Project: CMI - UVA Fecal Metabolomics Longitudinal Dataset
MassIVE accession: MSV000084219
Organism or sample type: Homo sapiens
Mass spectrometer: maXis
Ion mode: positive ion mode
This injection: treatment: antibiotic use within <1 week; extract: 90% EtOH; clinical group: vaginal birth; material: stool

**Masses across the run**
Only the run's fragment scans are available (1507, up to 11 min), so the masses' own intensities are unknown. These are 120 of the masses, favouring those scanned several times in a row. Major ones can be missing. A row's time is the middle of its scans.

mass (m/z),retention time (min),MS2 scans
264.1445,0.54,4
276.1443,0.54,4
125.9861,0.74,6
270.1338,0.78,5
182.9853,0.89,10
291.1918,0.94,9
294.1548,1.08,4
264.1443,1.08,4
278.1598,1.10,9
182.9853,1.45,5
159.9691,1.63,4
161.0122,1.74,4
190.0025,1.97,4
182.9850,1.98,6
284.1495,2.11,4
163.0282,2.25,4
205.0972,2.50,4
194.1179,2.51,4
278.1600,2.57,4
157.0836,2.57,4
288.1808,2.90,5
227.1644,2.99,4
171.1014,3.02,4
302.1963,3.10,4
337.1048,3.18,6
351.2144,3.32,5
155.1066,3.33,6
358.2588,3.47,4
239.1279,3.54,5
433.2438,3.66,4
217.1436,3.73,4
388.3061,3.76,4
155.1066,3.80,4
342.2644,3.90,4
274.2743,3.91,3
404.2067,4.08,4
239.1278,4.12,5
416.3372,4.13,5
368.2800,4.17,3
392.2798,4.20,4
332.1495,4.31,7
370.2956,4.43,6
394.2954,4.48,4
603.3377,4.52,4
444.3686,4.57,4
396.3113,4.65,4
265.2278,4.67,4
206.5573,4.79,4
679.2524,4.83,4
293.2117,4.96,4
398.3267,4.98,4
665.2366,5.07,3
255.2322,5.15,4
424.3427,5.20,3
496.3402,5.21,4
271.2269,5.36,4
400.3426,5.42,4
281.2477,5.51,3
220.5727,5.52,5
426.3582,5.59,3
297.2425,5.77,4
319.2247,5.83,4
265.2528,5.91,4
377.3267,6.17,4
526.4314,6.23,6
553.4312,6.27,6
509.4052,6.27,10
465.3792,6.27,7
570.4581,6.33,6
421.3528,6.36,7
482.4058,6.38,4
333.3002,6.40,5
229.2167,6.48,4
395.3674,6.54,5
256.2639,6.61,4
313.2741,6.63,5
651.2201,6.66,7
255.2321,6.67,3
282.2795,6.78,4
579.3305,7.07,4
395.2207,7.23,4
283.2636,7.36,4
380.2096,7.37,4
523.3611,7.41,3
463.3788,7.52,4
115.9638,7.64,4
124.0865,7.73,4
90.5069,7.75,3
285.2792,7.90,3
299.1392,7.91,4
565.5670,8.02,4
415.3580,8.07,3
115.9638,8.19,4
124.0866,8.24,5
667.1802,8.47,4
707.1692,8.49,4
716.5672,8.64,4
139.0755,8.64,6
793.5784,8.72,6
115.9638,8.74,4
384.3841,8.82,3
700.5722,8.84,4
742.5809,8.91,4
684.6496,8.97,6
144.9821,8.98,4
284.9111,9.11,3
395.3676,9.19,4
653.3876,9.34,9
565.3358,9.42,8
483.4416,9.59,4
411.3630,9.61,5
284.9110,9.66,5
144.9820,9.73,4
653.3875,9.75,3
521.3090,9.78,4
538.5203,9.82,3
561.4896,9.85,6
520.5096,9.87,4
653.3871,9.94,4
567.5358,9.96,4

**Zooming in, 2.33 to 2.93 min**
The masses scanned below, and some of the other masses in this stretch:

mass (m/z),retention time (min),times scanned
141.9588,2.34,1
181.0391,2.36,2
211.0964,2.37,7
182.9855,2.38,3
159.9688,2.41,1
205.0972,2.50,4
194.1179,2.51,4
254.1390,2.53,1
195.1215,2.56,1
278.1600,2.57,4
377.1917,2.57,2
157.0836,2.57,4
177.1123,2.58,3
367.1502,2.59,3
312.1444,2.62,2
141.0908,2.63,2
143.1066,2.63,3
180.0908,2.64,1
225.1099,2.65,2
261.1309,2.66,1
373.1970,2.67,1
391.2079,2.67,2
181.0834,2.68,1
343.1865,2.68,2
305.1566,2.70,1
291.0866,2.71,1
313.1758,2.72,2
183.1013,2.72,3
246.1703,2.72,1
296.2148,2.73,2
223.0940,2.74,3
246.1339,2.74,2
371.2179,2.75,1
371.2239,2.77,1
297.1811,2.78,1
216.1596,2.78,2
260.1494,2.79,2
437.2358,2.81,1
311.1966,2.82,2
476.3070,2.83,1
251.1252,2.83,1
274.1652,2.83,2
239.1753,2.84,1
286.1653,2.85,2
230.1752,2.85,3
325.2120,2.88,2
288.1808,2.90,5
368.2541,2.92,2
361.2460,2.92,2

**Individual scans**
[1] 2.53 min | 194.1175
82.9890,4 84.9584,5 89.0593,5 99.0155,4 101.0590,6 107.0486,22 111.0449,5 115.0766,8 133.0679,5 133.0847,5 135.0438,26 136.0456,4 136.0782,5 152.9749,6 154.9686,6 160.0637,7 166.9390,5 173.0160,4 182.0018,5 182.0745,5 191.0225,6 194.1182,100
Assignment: The ion is C11H16NO2+.

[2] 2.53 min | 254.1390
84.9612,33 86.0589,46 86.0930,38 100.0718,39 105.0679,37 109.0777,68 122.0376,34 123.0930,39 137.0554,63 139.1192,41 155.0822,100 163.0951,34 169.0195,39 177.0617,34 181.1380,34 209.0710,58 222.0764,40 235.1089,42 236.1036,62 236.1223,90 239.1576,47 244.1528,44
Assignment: The ion is C13H20NO4+. A better scan would help confirm this. Much of the strong signal is not assigned to this ion.

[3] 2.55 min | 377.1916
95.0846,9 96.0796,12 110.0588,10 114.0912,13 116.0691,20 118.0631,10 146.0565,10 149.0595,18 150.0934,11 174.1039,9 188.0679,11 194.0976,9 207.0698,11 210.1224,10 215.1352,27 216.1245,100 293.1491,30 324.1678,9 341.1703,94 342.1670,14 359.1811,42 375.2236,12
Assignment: Peaks explained: 359.1811 C16H27N2O7+, 341.1703 C16H25N2O6+, 293.1491 C15H21N2O4+. Ion C16H29N2O8+, likely [M+H]+ of C16H28N2O8; structure open.
Chance of each structure for C16H28N2O8 [M+H]+: O=C(O)CCN(CCCCN(CCC(=O)O)CCC(=O)O)CCC(=O)O: 0.43; not listed: 0.57

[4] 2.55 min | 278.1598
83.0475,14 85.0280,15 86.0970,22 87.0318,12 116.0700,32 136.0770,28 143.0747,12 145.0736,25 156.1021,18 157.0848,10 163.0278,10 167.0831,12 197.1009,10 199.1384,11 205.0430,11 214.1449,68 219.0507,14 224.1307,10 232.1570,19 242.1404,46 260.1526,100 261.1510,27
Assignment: Fragments: 156.1021 C8H14NO2+, 116.0700 C5H10NO2+, 86.0970 C5H12N+. Best ion formula, uncertain: C12H24NO6+.

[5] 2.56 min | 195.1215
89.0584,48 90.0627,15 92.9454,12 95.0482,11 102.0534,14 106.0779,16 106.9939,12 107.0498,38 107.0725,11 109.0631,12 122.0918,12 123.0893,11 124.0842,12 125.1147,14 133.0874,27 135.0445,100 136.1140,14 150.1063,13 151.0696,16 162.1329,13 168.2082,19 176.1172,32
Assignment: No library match. No formula scored well.

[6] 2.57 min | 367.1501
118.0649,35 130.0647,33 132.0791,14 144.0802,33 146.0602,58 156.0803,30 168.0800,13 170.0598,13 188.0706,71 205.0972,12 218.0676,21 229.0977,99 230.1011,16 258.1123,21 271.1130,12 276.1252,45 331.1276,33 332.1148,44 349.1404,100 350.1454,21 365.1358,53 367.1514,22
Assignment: Peaks explained: 349.1404 C17H21N2O6+, 229.0977 C13H13N2O2+, 188.0706 C11H10NO2+, 146.0602 C9H8NO+. Likely 1-beta-D-Glucopyranosyl-L-tryptophan, NC(Cc1cn(C2OC(CO)C(O)C(O)C2O)c2ccccc12)C(=O)O or a close isomer (C17H22N2O7, [M+H]+).

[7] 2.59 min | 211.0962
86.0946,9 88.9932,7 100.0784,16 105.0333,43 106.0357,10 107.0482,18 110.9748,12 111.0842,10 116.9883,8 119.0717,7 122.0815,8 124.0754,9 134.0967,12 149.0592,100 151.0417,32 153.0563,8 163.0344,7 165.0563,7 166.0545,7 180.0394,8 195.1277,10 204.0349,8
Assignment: Fragments: 149.0592 C9H9O2+, 107.0482 C7H7O+, 105.0333 C7H5O+. Best ion formula, uncertain: C11H15O4+.
Chance of each structure for C11H14O4 [M+H]+: 2-(2-Hydroxyethoxy)ethyl benzoate, O=C(OCCOCCO)c1ccccc1: 0.35; not listed: 0.65

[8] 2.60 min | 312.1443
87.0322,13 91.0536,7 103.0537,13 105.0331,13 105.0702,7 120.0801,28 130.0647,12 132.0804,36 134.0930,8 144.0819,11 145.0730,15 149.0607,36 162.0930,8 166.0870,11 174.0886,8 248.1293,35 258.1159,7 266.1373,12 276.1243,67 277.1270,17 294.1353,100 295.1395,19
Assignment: Fragments: 132.0804 C9H10N+, 120.0801 C8H10N+, 103.0537 C8H7+. Ion C15H22NO6+, likely [M+H]+ of C15H21NO6; structure open.

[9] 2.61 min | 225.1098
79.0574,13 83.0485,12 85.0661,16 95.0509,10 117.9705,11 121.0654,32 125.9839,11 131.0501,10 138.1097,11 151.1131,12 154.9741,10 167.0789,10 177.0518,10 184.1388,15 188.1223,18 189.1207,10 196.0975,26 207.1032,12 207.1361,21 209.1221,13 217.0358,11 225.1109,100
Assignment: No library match. No formula scored well.

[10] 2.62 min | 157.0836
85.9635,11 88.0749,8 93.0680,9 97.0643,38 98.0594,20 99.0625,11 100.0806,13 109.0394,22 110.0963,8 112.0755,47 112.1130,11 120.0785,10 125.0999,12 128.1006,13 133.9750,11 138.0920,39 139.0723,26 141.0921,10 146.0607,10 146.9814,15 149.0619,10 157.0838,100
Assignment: Best ion formula, uncertain: C6H14NaO3+. A better scan would help confirm this.

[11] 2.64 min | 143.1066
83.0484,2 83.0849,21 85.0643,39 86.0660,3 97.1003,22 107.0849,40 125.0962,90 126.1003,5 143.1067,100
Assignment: Fragments: 125.0962 C8H13O+, 107.0849 C8H11+, 97.1003 C7H13+, 85.0643 C5H9O+. Ion C8H15O2+, likely [M+H]+ of C8H14O2; structure open.

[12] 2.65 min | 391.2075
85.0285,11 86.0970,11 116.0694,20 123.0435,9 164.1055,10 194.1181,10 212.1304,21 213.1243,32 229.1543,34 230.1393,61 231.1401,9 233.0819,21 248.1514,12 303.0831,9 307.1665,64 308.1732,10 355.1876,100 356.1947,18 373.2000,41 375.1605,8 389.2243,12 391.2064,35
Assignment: Ion C17H31N2O8+, likely [M+H]+ of C17H30N2O8; structure open. Class: Carboxylic acids and derivatives.
Chance of each structure for C17H30N2O8 [M+H]+: CC(C)CC(NCC(=O)C(O)C(O)C(O)CO)C(=O)N1CCCC1C(=O)O (in silico): 0.17; CCC(C)C(NCC(=O)C(O)C(O)C(O)CO)C(=O)N1CCCC1C(=O)O (in silico): 0.03; not listed: 0.80

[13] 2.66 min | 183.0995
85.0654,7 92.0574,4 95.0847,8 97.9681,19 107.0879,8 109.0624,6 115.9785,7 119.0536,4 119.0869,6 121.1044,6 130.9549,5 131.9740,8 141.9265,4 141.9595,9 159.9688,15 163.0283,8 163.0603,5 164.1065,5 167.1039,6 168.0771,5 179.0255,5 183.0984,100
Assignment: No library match. No formula scored well. Low-mass fragments fit 168.0771 C7H10N3O2+.

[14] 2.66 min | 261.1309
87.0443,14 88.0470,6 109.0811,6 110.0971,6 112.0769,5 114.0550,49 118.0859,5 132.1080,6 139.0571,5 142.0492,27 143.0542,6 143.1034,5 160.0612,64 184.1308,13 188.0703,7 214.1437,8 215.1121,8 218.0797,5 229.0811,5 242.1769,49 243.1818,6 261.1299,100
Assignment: Best ion formula, uncertain: C10H22NaO6+. Another ion of the same compound would help confirm this. Much of the strong signal is not assigned to this ion.

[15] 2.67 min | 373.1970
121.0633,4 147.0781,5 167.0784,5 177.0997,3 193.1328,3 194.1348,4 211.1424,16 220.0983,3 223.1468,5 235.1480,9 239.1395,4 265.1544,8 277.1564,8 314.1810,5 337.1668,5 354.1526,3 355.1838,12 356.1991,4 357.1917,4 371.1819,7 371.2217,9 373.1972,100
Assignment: The ion is C17H29N2O7+. Another ion of the same compound would help confirm this.

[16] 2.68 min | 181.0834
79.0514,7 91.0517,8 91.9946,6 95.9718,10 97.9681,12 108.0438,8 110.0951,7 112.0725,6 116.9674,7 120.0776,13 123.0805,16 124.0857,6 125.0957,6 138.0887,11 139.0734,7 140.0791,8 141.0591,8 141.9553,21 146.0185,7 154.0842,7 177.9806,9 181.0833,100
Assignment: The ion is C8H14NaO3+. Another ion of the same compound would help confirm this.

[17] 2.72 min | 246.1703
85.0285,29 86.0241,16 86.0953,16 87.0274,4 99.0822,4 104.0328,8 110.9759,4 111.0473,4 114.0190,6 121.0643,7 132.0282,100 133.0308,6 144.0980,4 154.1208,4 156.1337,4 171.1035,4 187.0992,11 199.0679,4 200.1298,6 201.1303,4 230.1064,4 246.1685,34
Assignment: Fragment formulas: 132.0282 C4H6NO4+, 86.0241 C3H4NO2+, 85.0285 C4H5O2+. Best ion formula, uncertain: C12H24NO4+.

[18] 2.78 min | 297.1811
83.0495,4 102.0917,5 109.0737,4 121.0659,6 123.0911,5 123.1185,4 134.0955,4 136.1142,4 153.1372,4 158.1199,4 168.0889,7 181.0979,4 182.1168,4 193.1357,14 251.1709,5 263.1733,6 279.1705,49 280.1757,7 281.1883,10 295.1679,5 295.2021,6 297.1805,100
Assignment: Assigned ions: 279.1705 C15H23N2O3+, 123.0911 C7H11N2+, 102.0917 C5H12NO+. Ion C15H25N2O4+, likely [M+H]+ of C15H24N2O4; structure open.
Chance of each structure for C15H24N2O4 [M+H]+: CC1CCC2C(C)C(=O)N(N)C3OC4(C)CCC1C23OO4: 0.32; not listed: 0.68

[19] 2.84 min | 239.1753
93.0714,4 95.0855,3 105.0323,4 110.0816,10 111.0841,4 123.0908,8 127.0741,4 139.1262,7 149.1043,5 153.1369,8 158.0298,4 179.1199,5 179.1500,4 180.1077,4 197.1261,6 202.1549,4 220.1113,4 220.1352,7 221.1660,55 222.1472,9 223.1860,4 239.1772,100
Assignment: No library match. No formula scored well. Low-mass fragments fit 95.0855 C7H11+.

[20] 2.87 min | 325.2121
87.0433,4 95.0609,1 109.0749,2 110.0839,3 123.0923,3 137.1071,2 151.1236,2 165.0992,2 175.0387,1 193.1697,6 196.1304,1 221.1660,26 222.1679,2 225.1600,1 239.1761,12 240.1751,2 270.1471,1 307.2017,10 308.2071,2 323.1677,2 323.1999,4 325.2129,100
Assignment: Fragments: 307.2017 C17H27N2O3+, 239.1761 C13H23N2O2+, 193.1697 C12H21N2+, 151.1236 C9H15N2+, 123.0923 C7H11N2+, 87.0433 C4H7O2+. Best ion formula, uncertain: C17H29N2O4+.

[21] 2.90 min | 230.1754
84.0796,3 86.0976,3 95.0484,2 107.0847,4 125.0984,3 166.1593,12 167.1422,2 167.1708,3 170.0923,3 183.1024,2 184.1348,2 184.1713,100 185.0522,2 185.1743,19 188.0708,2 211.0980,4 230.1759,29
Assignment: The ion is C12H24NO3+. A better scan would help confirm this.

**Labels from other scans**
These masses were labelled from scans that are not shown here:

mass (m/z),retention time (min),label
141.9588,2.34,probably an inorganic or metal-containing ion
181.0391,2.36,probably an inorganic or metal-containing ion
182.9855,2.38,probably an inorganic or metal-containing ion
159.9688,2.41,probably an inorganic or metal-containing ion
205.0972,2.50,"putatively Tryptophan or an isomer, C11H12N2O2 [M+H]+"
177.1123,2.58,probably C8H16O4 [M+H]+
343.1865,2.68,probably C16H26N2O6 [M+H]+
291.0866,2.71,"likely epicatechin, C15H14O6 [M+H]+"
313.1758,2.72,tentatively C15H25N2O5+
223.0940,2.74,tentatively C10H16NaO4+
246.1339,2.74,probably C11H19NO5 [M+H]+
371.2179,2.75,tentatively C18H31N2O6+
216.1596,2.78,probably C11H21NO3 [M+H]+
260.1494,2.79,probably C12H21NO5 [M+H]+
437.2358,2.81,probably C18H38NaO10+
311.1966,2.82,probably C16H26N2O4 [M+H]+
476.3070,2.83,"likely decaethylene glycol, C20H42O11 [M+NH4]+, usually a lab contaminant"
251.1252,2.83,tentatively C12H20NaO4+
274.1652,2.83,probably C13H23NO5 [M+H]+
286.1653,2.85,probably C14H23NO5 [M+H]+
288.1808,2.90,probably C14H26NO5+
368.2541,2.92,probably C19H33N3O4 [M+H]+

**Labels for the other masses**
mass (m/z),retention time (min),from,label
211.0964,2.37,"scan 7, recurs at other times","tentatively C11H15O4+ (perhaps background, or a peak's tail)"
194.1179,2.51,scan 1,probably C11H16NO2+
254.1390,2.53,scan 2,probably C13H20NO4+ (the spectrum may be mixed)
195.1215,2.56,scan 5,unknown
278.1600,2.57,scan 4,tentatively C12H24NO6+
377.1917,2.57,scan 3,probably C16H28N2O8 [M+H]+
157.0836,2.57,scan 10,tentatively C6H14NaO3+
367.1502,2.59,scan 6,"likely 1-beta-D-Glucopyranosyl-L-tryptophan or an isomer, C17H22N2O7 [M+H]+"
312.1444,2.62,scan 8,probably C15H21NO6 [M+H]+
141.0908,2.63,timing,probably [M+H-2H2O]+ of the molecule that gives 177.1123 (C8H16O4)
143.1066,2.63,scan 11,probably C8H14O2 [M+H]+
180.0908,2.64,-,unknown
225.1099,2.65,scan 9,unknown
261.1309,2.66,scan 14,tentatively C10H22NaO6+ (the spectrum may be mixed)
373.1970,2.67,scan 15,probably C17H29N2O7+
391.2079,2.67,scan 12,probably C17H30N2O8 [M+H]+
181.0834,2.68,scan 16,probably C8H14NaO3+
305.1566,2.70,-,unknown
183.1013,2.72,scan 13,unknown
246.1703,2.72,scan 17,tentatively C12H24NO4+
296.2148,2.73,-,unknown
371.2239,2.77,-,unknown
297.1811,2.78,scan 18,probably C15H24N2O4 [M+H]+
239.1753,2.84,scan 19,unknown
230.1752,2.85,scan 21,probably C12H24NO3+
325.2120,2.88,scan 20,tentatively C17H29N2O4+
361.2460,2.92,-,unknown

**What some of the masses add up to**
- At 2.58 min, 2 masses probably come from one molecule, C8H16O4: 177.1123 [M+H]+ and 141.0908 [M+H-2H2O]+.